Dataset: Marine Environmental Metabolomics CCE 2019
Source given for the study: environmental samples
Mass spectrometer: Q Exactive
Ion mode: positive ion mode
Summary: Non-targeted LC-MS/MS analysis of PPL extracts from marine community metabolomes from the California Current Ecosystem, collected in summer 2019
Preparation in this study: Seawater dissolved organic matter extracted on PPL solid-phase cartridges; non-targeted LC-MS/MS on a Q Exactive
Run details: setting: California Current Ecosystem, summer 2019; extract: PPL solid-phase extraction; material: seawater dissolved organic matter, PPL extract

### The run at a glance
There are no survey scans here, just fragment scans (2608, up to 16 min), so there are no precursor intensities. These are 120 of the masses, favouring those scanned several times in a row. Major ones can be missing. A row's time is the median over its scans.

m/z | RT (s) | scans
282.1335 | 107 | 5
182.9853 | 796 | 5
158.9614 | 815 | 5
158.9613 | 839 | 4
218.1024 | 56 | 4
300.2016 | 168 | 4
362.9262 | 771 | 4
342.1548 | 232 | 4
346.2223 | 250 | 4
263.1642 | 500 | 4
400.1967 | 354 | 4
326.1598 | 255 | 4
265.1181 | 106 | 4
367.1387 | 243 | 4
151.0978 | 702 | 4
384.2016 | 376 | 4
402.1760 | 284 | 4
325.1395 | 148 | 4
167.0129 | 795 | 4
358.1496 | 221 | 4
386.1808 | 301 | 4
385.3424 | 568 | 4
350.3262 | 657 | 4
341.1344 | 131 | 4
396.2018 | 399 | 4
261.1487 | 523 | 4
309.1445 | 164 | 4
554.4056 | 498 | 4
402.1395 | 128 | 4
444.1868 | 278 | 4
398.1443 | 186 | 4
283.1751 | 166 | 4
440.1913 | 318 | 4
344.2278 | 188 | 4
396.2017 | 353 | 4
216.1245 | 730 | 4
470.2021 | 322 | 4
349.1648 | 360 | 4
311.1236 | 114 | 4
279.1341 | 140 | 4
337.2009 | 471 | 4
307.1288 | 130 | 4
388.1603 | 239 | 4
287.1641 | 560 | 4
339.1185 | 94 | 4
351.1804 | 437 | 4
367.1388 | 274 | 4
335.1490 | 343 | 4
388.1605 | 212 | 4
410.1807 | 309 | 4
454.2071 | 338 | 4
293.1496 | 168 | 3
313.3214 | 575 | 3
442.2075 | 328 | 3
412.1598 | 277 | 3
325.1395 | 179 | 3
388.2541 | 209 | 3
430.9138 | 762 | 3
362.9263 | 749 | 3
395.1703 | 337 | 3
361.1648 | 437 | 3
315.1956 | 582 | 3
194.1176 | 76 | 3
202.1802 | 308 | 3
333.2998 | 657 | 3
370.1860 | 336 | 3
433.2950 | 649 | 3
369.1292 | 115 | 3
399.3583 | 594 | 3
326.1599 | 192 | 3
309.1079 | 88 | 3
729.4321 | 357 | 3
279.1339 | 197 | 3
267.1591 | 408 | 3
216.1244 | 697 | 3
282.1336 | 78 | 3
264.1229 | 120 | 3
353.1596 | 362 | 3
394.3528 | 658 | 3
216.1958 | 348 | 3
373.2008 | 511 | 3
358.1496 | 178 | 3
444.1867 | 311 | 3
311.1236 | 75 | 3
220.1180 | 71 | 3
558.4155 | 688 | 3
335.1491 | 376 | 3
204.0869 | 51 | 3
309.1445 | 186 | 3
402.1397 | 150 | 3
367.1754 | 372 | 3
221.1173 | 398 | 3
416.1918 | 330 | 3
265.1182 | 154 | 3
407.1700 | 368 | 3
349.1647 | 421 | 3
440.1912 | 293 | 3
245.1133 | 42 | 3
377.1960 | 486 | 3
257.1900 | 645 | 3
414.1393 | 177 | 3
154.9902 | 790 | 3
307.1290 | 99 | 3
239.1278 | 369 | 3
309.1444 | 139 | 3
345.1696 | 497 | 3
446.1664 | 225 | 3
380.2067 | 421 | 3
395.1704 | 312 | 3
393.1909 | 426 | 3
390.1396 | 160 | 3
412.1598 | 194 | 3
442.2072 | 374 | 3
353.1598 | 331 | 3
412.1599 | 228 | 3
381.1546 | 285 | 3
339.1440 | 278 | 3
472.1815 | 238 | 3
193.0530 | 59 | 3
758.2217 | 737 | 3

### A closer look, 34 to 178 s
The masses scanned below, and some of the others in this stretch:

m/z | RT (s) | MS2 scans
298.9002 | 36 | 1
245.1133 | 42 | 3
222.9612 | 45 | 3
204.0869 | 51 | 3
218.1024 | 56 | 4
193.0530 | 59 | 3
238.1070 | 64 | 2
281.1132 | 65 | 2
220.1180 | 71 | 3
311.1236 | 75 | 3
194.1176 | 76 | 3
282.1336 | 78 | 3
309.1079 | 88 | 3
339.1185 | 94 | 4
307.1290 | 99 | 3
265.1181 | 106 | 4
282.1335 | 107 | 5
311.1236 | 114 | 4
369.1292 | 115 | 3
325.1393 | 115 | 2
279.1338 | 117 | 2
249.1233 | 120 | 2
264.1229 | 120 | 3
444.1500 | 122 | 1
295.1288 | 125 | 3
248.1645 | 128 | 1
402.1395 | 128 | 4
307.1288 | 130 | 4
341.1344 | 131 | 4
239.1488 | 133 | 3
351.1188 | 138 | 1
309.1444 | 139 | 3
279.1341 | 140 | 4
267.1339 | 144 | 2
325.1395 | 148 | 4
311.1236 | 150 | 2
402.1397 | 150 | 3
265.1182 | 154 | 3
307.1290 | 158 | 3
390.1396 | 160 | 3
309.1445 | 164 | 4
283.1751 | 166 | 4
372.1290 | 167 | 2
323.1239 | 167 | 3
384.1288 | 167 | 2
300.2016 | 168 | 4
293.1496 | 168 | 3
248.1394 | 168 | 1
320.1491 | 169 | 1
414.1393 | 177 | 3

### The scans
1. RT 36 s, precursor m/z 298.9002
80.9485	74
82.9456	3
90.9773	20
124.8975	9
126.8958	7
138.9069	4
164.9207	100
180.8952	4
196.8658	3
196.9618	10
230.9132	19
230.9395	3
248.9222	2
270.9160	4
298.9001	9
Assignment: Reads as inorganic or metal-containing ion.

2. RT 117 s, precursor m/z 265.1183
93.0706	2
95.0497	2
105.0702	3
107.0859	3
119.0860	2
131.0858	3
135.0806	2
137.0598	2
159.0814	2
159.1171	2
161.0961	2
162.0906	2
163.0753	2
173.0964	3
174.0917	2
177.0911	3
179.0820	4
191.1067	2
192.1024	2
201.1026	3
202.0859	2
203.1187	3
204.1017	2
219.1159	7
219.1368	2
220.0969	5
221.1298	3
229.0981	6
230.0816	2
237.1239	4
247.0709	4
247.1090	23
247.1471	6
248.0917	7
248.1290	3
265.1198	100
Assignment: Ion formula C13H17N2O4+; adduct and structure open.
Peak assignments: 93.0706 C7H9+ | 95.0497 C6H7O+ | 105.0702 C8H9+ | 107.0859 C8H11+ | 119.0860 C9H11+ | 131.0858 C10H11+ | 135.0806 C9H11O+ | 137.0598 C8H9O2+ | 159.0814 C11H11O+ | 159.1171 C12H15+ | 163.0753 C10H11O2+ | 173.0964 C12H13O+ | 174.0917 C11H12NO+ | 177.0911 C11H13O2+ | 179.0820 C9H11N2O2+ | 191.1067 C12H15O2+ | 192.1024 C11H14NO2+ | 201.1026 C12H13N2O+ | 203.1187 C12H15N2O+ | 220.0969 C12H14NO3+ | 221.1298 C12H17N2O2+ | 229.0981 C13H13N2O2+ | 230.0816 C13H12NO3+ | 237.1239 C12H17N2O3+ | 247.1090 C13H15N2O3+ | 265.1198 precursor

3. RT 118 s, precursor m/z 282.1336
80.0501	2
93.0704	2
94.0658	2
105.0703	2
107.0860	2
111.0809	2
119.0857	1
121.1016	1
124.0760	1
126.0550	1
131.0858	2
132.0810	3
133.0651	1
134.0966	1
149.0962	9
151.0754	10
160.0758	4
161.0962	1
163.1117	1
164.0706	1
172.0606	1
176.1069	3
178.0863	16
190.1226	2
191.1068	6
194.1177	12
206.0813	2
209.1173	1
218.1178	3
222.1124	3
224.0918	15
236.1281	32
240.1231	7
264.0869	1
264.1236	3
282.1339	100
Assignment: Likely formula C14H19NO5 ([M+H]+, ion C14H20NO5+).
Peak assignments: 80.0501 C5H6N+ | 93.0704 C7H9+ | 94.0658 C6H8N+ | 105.0703 C8H9+ | 107.0860 C8H11+ | 111.0809 C7H11O+ | 131.0858 C10H11+ | 132.0810 C9H10N+ | 133.0651 C9H9O+ | 149.0962 C10H13O+ | 151.0754 C9H11O2+ | 160.0758 C10H10NO+ | 172.0606 C7H10NO4+ | 176.1069 C11H14NO+ | 178.0863 C10H12NO2+ | 190.1226 C12H16NO+ | 191.1068 C12H15O2+ | 194.1177 C11H16NO2+ | 206.0813 C11H12NO3+ | 209.1173 C12H17O3+ | 218.1178 C13H16NO2+ | 222.1124 C12H16NO3+ | 224.0918 C11H14NO4+ | 236.1281 C13H18NO3+ | 240.1231 C12H18NO4+ | 264.1236 C14H18NO4+ | 282.1339 precursor
Ranked candidates for C14H19NO5 [M+H]+: CC(=O)C=CC=C(C)C1CNC(C(=O)O)C1CC(=O)O (in silico), p=22% | other, p=78%

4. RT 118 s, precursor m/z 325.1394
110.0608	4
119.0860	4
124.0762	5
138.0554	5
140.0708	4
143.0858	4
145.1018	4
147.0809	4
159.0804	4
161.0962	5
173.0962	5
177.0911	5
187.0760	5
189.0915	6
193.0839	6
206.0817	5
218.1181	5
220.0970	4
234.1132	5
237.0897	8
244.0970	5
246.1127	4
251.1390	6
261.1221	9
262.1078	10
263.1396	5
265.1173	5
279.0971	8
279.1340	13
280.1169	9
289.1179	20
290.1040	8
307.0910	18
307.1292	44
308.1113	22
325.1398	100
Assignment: Ion formula C15H21N2O6+; adduct and structure open.
Peak assignments: 110.0608 C6H8NO+ | 119.0860 C9H11+ | 124.0762 C7H10NO+ | 138.0554 C7H8NO2+ | 140.0708 C7H10NO2+ | 143.0858 C11H11+ | 147.0809 C10H11O+ | 159.0804 C11H11O+ | 173.0962 C12H13O+ | 177.0911 C11H13O2+ | 187.0760 C12H11O2+ | 189.0915 C12H13O2+ | 206.0817 C11H12NO3+ | 218.1181 C13H16NO2+ | 220.0970 C12H14NO3+ | 234.1132 C13H16NO3+ | 244.0970 C14H14NO3+ | 246.1127 C14H16NO3+ | 251.1390 C13H19N2O3+ | 262.1078 C14H16NO4+ | 263.1396 C14H19N2O3+ | 279.1340 C14H19N2O4+ | 290.1040 C15H16NO5+ | 307.1292 C15H19N2O5+ | 325.1398 precursor

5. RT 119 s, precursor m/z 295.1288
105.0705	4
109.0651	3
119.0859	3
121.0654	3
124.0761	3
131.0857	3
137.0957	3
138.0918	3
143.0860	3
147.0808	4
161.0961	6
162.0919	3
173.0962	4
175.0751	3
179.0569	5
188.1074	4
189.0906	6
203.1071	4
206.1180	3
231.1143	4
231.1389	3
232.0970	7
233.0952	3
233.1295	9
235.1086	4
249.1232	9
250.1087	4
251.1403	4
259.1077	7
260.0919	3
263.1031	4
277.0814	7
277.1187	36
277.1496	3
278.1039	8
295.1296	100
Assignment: Ion formula C14H19N2O5+; adduct and structure open.
Peak assignments: 105.0705 C8H9+ | 109.0651 C7H9O+ | 119.0859 C9H11+ | 121.0654 C8H9O+ | 124.0761 C7H10NO+ | 131.0857 C10H11+ | 137.0957 C9H13O+ | 138.0918 C8H12NO+ | 143.0860 C11H11+ | 147.0808 C10H11O+ | 162.0919 C10H12NO+ | 173.0962 C12H13O+ | 175.0751 C11H11O2+ | 188.1074 C12H14NO+ | 203.1071 C13H15O2+ | 206.1180 C12H16NO2+ | 231.1143 C13H15N2O2+ | 232.0970 C13H14NO3+ | 233.1295 C13H17N2O2+ | 235.1086 C12H15N2O3+ | 250.1087 C13H16NO4+ | 251.1403 C13H19N2O3+ | 259.1077 C14H15N2O3+ | 260.0919 C14H14NO4+ | 263.1031 C13H15N2O4+ | 277.1187 C14H17N2O4+ | 278.1039 C14H16NO5+ | 295.1296 precursor

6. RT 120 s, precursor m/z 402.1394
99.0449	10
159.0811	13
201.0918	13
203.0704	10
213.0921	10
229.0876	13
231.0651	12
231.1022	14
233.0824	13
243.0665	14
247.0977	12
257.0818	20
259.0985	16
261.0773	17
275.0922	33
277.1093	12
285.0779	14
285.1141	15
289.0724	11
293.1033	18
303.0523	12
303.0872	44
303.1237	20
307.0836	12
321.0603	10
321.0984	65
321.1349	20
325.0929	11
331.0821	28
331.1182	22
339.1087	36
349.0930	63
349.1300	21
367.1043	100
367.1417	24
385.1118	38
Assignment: Likely formula C17H20O10 ([M+NH4]+, ion C17H24NO10+).
Peak assignments: 99.0449 C5H7O2+ | 159.0811 C11H11O+ | 201.0918 C13H13O2+ | 203.0704 C12H11O3+ | 213.0921 C14H13O2+ | 229.0876 C14H13O3+ | 231.1022 C14H15O3+ | 233.0824 C13H13O4+ | 243.0665 C14H11O4+ | 247.0977 C14H15O4+ | 257.0818 C15H13O4+ | 261.0773 C14H13O5+ | 275.0922 C15H15O5+ | 289.0724 C15H13O6+ | 293.1033 C15H17O6+ | 303.0872 C16H15O6+ | 321.0984 C16H17O7+ | 325.0929 C15H17O8+ | 331.0821 C17H15O7+ | 339.1087 C16H19O8+ | 349.0930 C17H17O8+ | 367.1043 C17H19O9+

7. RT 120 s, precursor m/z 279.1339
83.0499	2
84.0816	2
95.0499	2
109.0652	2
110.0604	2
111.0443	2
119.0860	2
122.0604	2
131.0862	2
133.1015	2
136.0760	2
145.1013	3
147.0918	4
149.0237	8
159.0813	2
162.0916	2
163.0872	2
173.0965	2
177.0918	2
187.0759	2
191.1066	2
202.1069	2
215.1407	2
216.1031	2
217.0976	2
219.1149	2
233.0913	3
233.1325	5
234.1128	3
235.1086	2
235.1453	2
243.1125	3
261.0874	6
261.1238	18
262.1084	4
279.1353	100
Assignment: Ion formula C14H19N2O4+; adduct and structure open.
Peak assignments: 83.0499 C5H7O+ | 84.0816 C5H10N+ | 95.0499 C6H7O+ | 109.0652 C7H9O+ | 110.0604 C6H8NO+ | 111.0443 C6H7O2+ | 119.0860 C9H11+ | 122.0604 C7H8NO+ | 131.0862 C10H11+ | 136.0760 C8H10NO+ | 147.0918 C9H11N2+ | 149.0237 C8H5O3+ | 159.0813 C11H11O+ | 162.0916 C10H12NO+ | 163.0872 C9H11N2O+ | 173.0965 C12H13O+ | 177.0918 C11H13O2+ | 187.0759 C12H11O2+ | 191.1066 C12H15O2+ | 216.1031 C13H14NO2+ | 217.0976 C12H13N2O2+ | 234.1128 C13H16NO3+ | 235.1086 C12H15N2O3+ | 235.1453 C13H19N2O2+ | 261.1238 C14H17N2O3+ | 262.1084 C14H16NO4+ | 279.1353 precursor

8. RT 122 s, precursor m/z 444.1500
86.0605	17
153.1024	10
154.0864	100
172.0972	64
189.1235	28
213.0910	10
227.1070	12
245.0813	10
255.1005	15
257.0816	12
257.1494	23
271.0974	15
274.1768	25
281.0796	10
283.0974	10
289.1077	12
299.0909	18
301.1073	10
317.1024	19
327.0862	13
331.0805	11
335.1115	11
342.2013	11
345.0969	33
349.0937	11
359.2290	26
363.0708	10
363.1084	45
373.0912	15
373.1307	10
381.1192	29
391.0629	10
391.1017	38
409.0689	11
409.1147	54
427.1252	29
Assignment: Ion formula C19H26NO11+; adduct and structure open.
Peak assignments: 154.0864 C8H12NO2+ | 172.0972 C8H14NO3+ | 213.0910 C14H13O2+ | 227.1070 C15H15O2+ | 245.0813 C14H13O4+ | 271.0974 C16H15O4+ | 283.0974 C17H15O4+ | 289.1077 C16H17O5+ | 301.1073 C17H17O5+ | 317.1024 C17H17O6+ | 349.0937 C17H17O8+ | 363.1084 C18H19O8+ | 381.1192 C18H21O9+ | 409.1147 C19H21O10+ | 427.1252 C19H23O11+

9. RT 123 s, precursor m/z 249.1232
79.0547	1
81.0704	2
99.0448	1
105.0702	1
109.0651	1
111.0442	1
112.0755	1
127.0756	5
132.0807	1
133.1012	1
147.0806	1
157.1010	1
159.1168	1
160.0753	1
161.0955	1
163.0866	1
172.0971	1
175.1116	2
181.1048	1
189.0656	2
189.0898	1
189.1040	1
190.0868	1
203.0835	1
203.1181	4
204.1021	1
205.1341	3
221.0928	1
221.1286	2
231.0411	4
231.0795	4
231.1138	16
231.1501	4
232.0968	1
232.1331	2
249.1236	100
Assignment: Ion formula C13H17N2O3+; adduct and structure open.
Peak assignments: 79.0547 C6H7+ | 81.0704 C6H9+ | 99.0448 C5H7O2+ | 105.0702 C8H9+ | 109.0651 C7H9O+ | 111.0442 C6H7O2+ | 112.0755 C6H10NO+ | 127.0756 C7H11O2+ | 132.0807 C9H10N+ | 147.0806 C10H11O+ | 159.1168 C12H15+ | 163.0866 C9H11N2O+ | 172.0971 C8H14NO3+ | 175.1116 C12H15O+ | 189.0656 C10H9N2O2+ | 190.0868 C11H12NO2+ | 203.1181 C12H15N2O+ | 204.1021 C12H14NO2+ | 205.1341 C12H17N2O+ | 221.0928 C11H13N2O3+ | 221.1286 C12H17N2O2+ | 231.1138 C13H15N2O2+ | 232.0968 C13H14NO3+ | 249.1236 precursor

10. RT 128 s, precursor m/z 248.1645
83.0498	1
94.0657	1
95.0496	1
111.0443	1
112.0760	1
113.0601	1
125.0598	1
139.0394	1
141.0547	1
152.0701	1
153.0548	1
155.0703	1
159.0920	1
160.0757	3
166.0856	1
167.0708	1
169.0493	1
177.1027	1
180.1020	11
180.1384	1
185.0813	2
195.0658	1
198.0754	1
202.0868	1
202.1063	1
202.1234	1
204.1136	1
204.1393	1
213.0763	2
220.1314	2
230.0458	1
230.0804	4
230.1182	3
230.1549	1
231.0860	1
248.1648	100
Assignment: Ion formula C15H22NO2+; adduct and structure open.

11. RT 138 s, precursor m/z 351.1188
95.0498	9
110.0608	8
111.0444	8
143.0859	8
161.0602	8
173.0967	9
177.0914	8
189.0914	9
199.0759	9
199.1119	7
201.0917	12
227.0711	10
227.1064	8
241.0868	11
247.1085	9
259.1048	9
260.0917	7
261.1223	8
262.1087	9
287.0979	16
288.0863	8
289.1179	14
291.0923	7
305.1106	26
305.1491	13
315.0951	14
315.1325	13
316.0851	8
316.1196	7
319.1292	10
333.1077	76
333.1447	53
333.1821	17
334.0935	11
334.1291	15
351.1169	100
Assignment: Best ion formula, uncertain: C16H19N2O7+. This ion alone may not settle the call.

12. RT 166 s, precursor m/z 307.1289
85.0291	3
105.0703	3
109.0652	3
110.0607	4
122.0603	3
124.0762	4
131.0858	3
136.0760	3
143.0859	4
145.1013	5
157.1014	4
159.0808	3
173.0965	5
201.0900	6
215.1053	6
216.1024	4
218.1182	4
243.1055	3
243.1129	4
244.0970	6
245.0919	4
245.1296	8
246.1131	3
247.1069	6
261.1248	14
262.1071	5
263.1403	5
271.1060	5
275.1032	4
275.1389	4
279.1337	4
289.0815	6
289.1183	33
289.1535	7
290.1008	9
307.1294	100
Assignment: Ion formula C15H19N2O5+; adduct and structure open.

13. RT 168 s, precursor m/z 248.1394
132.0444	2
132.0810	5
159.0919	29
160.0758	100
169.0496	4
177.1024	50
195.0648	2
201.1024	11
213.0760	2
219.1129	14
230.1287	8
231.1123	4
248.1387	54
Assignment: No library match. Tentative formulas, best first: C13H18N3O2+, score 0.94. Top candidate: [M+H]+ of C13H17N3O2. Assuming C13H18N3O2+: peaks explained: 230.1287 C13H16N3O+, 219.1129 C12H15N2O2+, 201.1024 C12H13N2O+, 177.1024 C10H13N2O+, 160.0758 C10H10NO+, 159.0919 C10H11N2+, 132.0810 C9H10N+.

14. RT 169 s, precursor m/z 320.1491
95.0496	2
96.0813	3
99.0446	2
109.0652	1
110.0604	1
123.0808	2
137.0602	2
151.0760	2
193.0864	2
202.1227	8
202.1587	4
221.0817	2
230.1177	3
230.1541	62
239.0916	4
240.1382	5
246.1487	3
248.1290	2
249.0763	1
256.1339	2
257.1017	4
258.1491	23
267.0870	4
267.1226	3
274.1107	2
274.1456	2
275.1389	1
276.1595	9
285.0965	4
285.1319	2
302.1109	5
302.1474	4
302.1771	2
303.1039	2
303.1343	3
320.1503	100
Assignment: Likely formula C17H21NO5 ([M+H]+, ion C17H22NO5+).
Peak assignments: 96.0813 C6H10N+ | 202.1227 C13H16NO+ | 230.1177 C14H16NO2+ | 230.1541 C15H20NO+ | 239.0916 C12H15O5+ | 240.1382 C16H18NO+ | 258.1491 C16H20NO2+ | 276.1595 C16H22NO3+ | 320.1503 precursor

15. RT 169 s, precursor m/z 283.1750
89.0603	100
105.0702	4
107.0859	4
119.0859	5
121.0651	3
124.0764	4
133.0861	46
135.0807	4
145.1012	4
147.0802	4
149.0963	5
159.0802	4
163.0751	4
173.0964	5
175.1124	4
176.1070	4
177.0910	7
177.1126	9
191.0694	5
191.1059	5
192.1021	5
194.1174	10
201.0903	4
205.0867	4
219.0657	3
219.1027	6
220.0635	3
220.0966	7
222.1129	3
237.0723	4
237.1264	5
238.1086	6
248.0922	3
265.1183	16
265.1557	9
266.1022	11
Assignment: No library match. Tentative formulas, best first: C12H27O7+, score 0.55. Top candidate: [M+H]+ of C12H26O7. Assuming C12H27O7+: fragment formulas: 177.1126 C8H17O4+, 149.0963 C10H13O+, 119.0859 C9H11+, 107.0859 C8H11+, 105.0702 C8H9+, 89.0603 C4H9O2+.

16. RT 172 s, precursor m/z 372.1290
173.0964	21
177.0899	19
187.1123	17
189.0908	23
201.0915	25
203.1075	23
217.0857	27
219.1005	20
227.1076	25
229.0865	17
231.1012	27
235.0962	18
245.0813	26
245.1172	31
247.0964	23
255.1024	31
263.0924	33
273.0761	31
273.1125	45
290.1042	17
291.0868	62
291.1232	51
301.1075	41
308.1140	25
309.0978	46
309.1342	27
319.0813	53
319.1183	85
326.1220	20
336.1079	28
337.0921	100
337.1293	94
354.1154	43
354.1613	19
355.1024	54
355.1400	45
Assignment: Ion formula C16H22NO9+; adduct and structure open.

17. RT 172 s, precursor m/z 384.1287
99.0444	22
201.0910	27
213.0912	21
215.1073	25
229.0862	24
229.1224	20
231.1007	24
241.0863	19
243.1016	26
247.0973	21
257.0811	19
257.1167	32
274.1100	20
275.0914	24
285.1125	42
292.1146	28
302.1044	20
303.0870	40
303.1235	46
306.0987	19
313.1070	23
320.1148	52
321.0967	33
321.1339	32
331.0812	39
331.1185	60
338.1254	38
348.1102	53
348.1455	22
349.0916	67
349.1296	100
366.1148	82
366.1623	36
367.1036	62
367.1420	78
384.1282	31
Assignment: Best ion formula, uncertain: C17H22NO9+.

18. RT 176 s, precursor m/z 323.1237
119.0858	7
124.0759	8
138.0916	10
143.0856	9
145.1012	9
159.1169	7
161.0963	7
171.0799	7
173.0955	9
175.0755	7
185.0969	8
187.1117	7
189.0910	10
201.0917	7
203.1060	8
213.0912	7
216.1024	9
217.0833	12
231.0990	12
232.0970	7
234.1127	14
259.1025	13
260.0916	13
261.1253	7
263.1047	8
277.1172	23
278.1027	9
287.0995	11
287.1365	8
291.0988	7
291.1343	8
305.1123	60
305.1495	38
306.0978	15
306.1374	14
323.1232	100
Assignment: Ion formula C15H19N2O6+; adduct and structure open. This scan alone may not settle the call.

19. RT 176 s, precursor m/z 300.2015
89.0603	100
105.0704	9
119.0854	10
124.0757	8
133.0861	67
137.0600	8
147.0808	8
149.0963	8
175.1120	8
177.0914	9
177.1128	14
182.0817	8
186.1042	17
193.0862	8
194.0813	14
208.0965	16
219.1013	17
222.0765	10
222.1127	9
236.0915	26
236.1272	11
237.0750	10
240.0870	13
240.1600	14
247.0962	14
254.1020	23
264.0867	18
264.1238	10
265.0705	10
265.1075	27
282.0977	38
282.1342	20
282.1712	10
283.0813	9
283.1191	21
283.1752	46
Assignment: Best ion formula, uncertain: C12H30NO7+. This ion alone may not settle the call.

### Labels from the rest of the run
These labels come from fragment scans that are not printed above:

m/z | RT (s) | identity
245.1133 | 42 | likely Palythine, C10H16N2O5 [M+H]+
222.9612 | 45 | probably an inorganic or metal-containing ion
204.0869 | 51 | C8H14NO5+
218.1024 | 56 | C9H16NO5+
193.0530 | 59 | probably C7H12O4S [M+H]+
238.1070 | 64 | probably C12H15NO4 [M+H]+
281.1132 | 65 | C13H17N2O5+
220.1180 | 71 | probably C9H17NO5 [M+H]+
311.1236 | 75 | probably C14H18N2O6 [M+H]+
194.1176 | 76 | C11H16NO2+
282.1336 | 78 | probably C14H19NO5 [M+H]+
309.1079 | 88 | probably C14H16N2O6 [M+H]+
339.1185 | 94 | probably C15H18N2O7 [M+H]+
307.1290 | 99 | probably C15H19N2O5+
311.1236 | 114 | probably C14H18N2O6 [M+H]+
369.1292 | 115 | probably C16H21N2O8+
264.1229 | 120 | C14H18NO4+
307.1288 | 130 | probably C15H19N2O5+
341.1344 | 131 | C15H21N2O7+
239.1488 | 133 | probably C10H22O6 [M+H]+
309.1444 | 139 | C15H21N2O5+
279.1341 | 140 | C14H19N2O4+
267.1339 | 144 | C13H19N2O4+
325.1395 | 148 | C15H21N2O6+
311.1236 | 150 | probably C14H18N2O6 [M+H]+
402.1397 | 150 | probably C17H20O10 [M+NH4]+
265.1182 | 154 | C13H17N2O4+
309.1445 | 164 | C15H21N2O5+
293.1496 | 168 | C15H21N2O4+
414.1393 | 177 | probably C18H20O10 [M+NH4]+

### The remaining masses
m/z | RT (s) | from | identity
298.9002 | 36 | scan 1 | probably an inorganic or metal-containing ion
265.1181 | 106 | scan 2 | C13H17N2O4+
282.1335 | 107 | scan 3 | probably C14H19NO5 [M+H]+
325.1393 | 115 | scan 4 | C15H21N2O6+
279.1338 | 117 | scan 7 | C14H19N2O4+
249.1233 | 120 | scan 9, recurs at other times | C13H17N2O3+ (perhaps background, or a peak's tail)
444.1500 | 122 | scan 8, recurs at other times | C19H26NO11+ (perhaps background, or a peak's tail)
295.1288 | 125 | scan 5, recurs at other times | C14H19N2O5+ (perhaps background, or a peak's tail)
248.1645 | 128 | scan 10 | probably C15H22NO2+
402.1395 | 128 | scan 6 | probably C17H20O10 [M+NH4]+
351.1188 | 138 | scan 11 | tentatively C16H19N2O7+
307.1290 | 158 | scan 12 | probably C15H19N2O5+
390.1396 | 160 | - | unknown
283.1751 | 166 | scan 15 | unknown
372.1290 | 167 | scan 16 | probably C16H22NO9+
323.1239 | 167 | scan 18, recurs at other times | probably C15H19N2O6+ (perhaps background, or a peak's tail)
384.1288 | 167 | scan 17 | tentatively C17H22NO9+
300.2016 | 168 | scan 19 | tentatively C12H30NO7+, in a PEG-type series, so probably a contaminant
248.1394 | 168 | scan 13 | unknown
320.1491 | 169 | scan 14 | probably C17H21NO5 [M+H]+